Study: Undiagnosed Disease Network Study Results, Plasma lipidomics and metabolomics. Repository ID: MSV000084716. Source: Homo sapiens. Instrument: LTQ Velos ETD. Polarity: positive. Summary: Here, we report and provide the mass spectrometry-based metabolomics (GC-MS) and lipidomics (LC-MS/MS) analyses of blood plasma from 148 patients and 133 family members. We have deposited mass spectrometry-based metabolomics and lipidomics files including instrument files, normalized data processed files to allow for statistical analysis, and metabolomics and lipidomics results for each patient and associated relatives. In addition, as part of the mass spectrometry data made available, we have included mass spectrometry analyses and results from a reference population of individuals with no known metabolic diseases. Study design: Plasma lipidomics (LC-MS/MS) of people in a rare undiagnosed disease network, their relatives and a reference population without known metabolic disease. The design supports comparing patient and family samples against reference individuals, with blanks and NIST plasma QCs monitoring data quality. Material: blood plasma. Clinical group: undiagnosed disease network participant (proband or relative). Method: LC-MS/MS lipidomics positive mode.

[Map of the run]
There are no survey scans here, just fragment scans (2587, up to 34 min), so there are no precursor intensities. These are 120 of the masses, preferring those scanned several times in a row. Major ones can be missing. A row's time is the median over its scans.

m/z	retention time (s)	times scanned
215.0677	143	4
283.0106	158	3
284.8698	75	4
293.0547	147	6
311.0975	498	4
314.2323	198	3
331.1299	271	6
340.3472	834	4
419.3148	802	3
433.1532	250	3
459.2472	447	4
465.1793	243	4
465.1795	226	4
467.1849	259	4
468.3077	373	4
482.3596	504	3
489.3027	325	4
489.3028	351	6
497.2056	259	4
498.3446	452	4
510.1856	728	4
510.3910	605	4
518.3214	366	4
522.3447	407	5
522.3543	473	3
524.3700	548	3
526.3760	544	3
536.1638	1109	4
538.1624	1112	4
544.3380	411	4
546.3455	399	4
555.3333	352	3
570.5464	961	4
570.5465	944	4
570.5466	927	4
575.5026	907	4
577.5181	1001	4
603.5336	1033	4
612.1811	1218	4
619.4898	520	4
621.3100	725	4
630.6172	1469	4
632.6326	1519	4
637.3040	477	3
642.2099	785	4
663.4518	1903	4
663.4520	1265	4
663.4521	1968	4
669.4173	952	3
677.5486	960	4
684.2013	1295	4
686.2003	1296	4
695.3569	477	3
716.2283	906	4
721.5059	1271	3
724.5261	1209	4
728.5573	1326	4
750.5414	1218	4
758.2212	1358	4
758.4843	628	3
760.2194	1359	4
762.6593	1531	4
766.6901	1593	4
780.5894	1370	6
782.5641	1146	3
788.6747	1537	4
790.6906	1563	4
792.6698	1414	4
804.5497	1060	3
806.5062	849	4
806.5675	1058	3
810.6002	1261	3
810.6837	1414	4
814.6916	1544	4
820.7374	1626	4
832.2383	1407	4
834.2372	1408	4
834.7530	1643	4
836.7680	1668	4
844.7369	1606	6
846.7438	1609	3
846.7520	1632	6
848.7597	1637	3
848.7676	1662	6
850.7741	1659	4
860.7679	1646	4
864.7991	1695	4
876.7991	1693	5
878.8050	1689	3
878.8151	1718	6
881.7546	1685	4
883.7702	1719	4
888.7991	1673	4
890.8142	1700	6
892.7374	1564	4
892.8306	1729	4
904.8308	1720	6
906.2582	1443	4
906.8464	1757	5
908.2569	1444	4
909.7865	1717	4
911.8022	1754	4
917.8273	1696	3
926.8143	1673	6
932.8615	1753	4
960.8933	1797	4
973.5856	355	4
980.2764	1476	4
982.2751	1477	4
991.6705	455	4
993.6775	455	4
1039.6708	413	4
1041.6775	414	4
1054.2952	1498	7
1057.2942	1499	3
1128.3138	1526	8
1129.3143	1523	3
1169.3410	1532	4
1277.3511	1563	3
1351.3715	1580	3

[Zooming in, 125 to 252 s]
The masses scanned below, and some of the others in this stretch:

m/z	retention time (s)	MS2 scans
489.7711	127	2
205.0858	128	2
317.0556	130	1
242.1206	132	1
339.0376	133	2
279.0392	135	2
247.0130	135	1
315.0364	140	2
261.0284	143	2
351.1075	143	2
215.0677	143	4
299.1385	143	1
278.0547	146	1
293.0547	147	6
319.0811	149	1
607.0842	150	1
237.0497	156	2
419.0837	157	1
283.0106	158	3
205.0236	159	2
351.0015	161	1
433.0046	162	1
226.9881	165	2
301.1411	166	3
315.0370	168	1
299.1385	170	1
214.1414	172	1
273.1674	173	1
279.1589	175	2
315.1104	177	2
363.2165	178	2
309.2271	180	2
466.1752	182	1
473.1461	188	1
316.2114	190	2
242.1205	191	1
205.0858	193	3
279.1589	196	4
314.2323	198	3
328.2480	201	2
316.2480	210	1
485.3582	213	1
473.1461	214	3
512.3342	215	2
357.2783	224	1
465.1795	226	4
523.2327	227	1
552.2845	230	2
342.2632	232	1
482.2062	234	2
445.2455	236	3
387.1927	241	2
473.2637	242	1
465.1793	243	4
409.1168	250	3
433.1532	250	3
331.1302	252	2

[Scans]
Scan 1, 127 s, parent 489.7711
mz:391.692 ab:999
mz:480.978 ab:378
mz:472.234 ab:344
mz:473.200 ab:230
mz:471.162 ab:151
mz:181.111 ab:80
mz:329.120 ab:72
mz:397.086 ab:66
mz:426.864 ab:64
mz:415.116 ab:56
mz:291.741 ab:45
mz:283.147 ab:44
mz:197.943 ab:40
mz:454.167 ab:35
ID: Reads as inorganic or metal-containing ion. This scan alone may not settle the call.

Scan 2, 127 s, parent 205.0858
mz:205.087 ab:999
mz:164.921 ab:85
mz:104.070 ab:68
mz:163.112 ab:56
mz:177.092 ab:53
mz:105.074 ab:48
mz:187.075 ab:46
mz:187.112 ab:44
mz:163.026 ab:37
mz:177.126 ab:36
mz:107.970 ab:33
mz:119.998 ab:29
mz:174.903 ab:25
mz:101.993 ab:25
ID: Ion formula C12H13O3+; adduct and structure open. This scan alone may not settle the call.

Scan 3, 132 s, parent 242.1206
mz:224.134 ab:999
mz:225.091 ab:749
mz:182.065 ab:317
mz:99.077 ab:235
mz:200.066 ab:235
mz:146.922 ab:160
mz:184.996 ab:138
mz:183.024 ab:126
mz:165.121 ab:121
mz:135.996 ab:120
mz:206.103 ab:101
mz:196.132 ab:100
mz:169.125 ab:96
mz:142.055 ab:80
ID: Tentative composition C12H20NO2S+. Some main peaks are unassigned, so the spectrum may be mixed.

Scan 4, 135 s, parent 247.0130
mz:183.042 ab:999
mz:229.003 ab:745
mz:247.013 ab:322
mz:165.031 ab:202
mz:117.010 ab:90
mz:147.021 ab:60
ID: C5H13O7P2+; most likely C5H12O7P2 as [M+H]+. No structure assigned.

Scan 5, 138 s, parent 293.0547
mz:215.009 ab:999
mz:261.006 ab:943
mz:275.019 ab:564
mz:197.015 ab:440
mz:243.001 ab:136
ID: Reads as inorganic or metal-containing ion. This scan alone may not settle the call.

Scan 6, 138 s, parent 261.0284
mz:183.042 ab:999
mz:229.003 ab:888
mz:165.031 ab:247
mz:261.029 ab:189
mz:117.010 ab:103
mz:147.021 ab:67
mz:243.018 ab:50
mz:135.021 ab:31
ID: Reads as metal adduct ion.

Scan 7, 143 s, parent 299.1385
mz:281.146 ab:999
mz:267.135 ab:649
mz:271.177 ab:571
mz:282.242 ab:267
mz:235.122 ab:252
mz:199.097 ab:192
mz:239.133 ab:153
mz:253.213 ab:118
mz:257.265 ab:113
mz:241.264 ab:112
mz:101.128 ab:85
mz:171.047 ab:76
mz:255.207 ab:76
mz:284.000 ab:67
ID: Tentative composition C17H19N2O3+. This scan alone may not settle the call.

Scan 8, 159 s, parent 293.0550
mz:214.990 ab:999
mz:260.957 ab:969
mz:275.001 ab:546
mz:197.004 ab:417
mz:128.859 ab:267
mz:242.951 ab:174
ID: Reads as inorganic or metal-containing ion. This scan alone may not settle the call.

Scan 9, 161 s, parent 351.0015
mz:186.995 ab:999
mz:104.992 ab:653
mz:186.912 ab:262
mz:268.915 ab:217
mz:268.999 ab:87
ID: Likely salt cluster ion: C8H12O8Na5+.

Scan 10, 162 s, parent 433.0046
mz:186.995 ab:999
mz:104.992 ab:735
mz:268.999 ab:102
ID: Likely salt cluster ion: C10H15O10Na6+.

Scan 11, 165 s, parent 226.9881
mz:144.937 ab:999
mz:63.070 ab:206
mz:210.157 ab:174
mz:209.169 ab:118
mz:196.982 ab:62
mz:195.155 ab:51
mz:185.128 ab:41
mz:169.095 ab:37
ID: Reads as inorganic or metal-containing ion. This scan alone may not settle the call.

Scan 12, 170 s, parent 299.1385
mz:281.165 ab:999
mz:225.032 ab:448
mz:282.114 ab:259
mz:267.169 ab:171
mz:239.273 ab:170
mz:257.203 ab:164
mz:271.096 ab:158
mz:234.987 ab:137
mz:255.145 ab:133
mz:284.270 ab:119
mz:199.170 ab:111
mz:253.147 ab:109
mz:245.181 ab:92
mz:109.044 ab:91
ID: Tentative composition C17H19N2O3+.

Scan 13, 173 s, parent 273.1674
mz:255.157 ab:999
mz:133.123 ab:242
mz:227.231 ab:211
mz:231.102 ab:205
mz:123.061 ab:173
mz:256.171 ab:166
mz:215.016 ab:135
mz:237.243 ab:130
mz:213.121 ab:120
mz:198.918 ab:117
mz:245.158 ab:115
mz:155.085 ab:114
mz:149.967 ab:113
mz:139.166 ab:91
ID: Precursor loses H2O to 255.157. By mass alone: 155.085 C12H11+. No formula scored well. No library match.

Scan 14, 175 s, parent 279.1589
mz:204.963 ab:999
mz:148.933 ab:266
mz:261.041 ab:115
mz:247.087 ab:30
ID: Tentative composition C16H23O4+. This scan alone may not settle the call. Some main peaks are unassigned, so the spectrum may be mixed.

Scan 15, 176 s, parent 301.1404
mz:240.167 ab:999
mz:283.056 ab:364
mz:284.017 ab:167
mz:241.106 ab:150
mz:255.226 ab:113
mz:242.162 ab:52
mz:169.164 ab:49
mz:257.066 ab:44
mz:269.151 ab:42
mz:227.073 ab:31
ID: Ion formula C16H22NaO4+; adduct and structure open. This ion alone may not settle the call.

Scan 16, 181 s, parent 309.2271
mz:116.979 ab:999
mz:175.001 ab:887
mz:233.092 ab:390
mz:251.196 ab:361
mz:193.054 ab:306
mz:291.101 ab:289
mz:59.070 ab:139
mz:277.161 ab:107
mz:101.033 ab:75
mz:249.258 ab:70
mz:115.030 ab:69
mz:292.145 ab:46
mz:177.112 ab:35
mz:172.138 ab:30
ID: Ion formula C15H33O6+; adduct and structure open. This scan alone may not settle the call. Some main peaks are unassigned, so the spectrum may be mixed.

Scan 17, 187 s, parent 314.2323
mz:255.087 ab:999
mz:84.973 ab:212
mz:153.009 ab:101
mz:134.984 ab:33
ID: Tentative composition C17H32NO4+. This scan alone may not settle the call. Some main peaks are unassigned, so the spectrum may be mixed.

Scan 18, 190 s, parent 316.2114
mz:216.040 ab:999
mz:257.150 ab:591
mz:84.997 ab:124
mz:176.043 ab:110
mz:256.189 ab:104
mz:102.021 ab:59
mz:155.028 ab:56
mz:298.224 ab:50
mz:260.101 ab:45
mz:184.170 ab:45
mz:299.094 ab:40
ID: Tentative composition C16H30NO5+. This scan alone may not settle the call. Some main peaks are unassigned, so the spectrum may be mixed.

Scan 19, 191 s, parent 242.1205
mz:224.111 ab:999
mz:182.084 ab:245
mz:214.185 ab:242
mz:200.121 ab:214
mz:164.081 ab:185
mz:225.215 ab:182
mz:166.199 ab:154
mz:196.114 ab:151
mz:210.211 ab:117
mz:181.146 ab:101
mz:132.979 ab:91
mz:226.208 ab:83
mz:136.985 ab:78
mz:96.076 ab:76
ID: Tentative composition C12H20NO2S+. Some main peaks are unassigned, so the spectrum may be mixed.

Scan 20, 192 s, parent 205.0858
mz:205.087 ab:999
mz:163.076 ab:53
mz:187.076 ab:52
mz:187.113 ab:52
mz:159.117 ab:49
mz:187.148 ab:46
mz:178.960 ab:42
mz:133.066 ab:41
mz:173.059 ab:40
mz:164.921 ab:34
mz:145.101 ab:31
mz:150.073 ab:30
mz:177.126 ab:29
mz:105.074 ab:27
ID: Tentative composition C12H13O3+.

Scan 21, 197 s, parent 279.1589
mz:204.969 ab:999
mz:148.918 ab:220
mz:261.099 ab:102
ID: Ion formula C16H23O4+; adduct and structure open. This scan alone may not settle the call. Some main peaks are unassigned, so the spectrum may be mixed.

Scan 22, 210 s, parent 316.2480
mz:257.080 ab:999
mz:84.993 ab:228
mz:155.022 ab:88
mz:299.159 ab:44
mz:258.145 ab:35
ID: Ion formula C17H34NO4+; adduct and structure open. This scan alone may not settle the call. Some main peaks are unassigned, so the spectrum may be mixed.

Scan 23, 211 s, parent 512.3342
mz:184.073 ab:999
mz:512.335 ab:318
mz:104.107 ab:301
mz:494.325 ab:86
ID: Tentatively the lipid LPC 16:0;O (C24H50NO8P, [M+H]+).
Peak assignments: 104.107: C5H14NO+ | 184.073: C5H15NO4P+ | 494.325: C24H49NO7P+ (loss of H2O) | 512.335: precursor

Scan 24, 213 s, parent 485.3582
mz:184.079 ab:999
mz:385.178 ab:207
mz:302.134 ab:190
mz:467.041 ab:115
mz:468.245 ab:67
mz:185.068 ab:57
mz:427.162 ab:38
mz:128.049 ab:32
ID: Tentative composition C26H49N2O6+. This scan alone may not settle the call. Some main peaks are unassigned, so the spectrum may be mixed.

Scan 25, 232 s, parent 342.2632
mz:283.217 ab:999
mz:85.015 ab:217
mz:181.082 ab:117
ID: Tentative composition C19H36NO4+. This scan alone may not settle the call.

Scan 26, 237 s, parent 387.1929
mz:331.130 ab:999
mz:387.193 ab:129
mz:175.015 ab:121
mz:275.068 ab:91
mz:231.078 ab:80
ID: Precursor loses C4H8 to 331.130. Tentative formulas, best first: C19H32O6P+ 0.18. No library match.

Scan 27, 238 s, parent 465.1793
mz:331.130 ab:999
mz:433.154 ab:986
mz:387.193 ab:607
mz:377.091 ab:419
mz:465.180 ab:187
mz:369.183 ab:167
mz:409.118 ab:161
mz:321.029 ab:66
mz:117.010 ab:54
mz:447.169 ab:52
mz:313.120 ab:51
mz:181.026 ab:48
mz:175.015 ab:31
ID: Precursor loses CH4O to 433.154, C4H8 to 409.118. Tentative formulas, best first: C20H35O8P2+ 0.66. If right, neutral C20H34O8P2, [M+H]+. Assuming C20H35O8P2+: assigned ions: 447.169 C20H33O7P2+, 433.154 C19H31O7P2+, 409.118 C16H27O8P2+, 377.091 C15H23O7P2+, 369.183 C19H30O5P+, 321.029 C11H15O7P2+, 313.120 C15H22O5P+, 181.026 C5H10O5P+. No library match.

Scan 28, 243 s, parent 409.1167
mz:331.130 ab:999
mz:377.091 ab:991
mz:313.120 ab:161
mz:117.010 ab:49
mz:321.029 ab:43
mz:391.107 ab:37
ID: Reads as metal adduct ion.

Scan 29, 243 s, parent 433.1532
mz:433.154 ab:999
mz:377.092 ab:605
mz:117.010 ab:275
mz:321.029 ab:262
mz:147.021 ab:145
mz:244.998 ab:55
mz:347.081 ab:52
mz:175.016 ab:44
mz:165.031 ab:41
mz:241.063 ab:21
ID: Tentative composition C19H31O7P2+.
Peak assignments: 147.021: C5H8O3P+ | 165.031: C5H10O4P+ | 175.016: C6H8O4P+ | 244.998: C5H11O7P2+ (loss of C14H20) | 321.029: C11H15O7P2+ (loss of C8H16) | 347.081: C14H21O6P2+ (loss of C5H10O) | 377.092: C15H23O7P2+ (loss of C4H8) | 433.154: precursor
Chance of each structure for C19H30O7P2 [M+H]+: CC(C)(C)c1ccc(OP2(=O)OCC3(COP(=O)(O)C3)CO2)c(C(C)(C)C)c1 (in silico): 0.16 | something else: 0.84

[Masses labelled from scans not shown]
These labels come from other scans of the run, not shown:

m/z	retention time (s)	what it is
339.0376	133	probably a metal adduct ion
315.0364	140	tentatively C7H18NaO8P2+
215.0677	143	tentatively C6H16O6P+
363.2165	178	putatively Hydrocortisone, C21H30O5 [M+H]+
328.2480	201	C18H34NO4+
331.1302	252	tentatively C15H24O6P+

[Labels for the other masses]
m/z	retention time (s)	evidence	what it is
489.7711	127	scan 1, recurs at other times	probably an inorganic or metal-containing ion (perhaps background, or a peak's tail)
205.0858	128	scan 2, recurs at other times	probably C12H13O3+ (perhaps background, or a peak's tail)
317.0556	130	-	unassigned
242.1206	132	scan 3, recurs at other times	tentatively C12H20NO2S+ (the spectrum may be mixed) (perhaps background, or a peak's tail)
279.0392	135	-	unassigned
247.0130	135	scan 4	probably C5H12O7P2 [M+H]+
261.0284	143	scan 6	probably a metal adduct ion
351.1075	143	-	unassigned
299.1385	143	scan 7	tentatively C17H19N2O3+
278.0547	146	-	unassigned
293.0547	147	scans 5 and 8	probably an inorganic or metal-containing ion
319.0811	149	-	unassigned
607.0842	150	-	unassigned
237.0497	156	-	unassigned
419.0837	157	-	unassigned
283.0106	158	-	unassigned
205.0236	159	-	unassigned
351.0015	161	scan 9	probably a salt cluster ion
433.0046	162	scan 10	probably a salt cluster ion
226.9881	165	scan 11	probably an inorganic or metal-containing ion
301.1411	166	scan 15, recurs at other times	probably C16H22NaO4+ (perhaps background, or a peak's tail)
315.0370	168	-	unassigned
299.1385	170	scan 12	tentatively C17H19N2O3+
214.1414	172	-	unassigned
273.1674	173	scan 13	unassigned
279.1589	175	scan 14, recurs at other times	tentatively C16H23O4+ (the spectrum may be mixed) (perhaps background, or a peak's tail)
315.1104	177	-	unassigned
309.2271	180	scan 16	probably C15H33O6+ (the spectrum may be mixed)
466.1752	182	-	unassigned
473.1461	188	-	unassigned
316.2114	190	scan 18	tentatively C16H30NO5+ (the spectrum may be mixed)
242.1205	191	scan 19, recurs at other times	tentatively C12H20NO2S+ (the spectrum may be mixed) (perhaps background, or a peak's tail)
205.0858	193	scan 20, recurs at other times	tentatively C12H13O3+ (perhaps background, or a peak's tail)
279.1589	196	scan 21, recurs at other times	probably C16H23O4+ (the spectrum may be mixed) (perhaps background, or a peak's tail)
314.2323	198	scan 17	tentatively C17H32NO4+ (the spectrum may be mixed)
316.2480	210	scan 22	probably C17H34NO4+ (the spectrum may be mixed)
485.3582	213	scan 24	tentatively C26H49N2O6+ (the spectrum may be mixed)
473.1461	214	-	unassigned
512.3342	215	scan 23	tentatively LPC 16:0;O, C24H50NO8P [M+H]+
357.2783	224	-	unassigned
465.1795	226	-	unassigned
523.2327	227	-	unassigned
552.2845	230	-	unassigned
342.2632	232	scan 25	tentatively C19H36NO4+
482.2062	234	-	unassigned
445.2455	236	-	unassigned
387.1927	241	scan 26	unassigned
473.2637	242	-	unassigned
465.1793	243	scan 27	unassigned
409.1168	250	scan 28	probably a metal adduct ion
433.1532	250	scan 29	tentatively C19H31O7P2+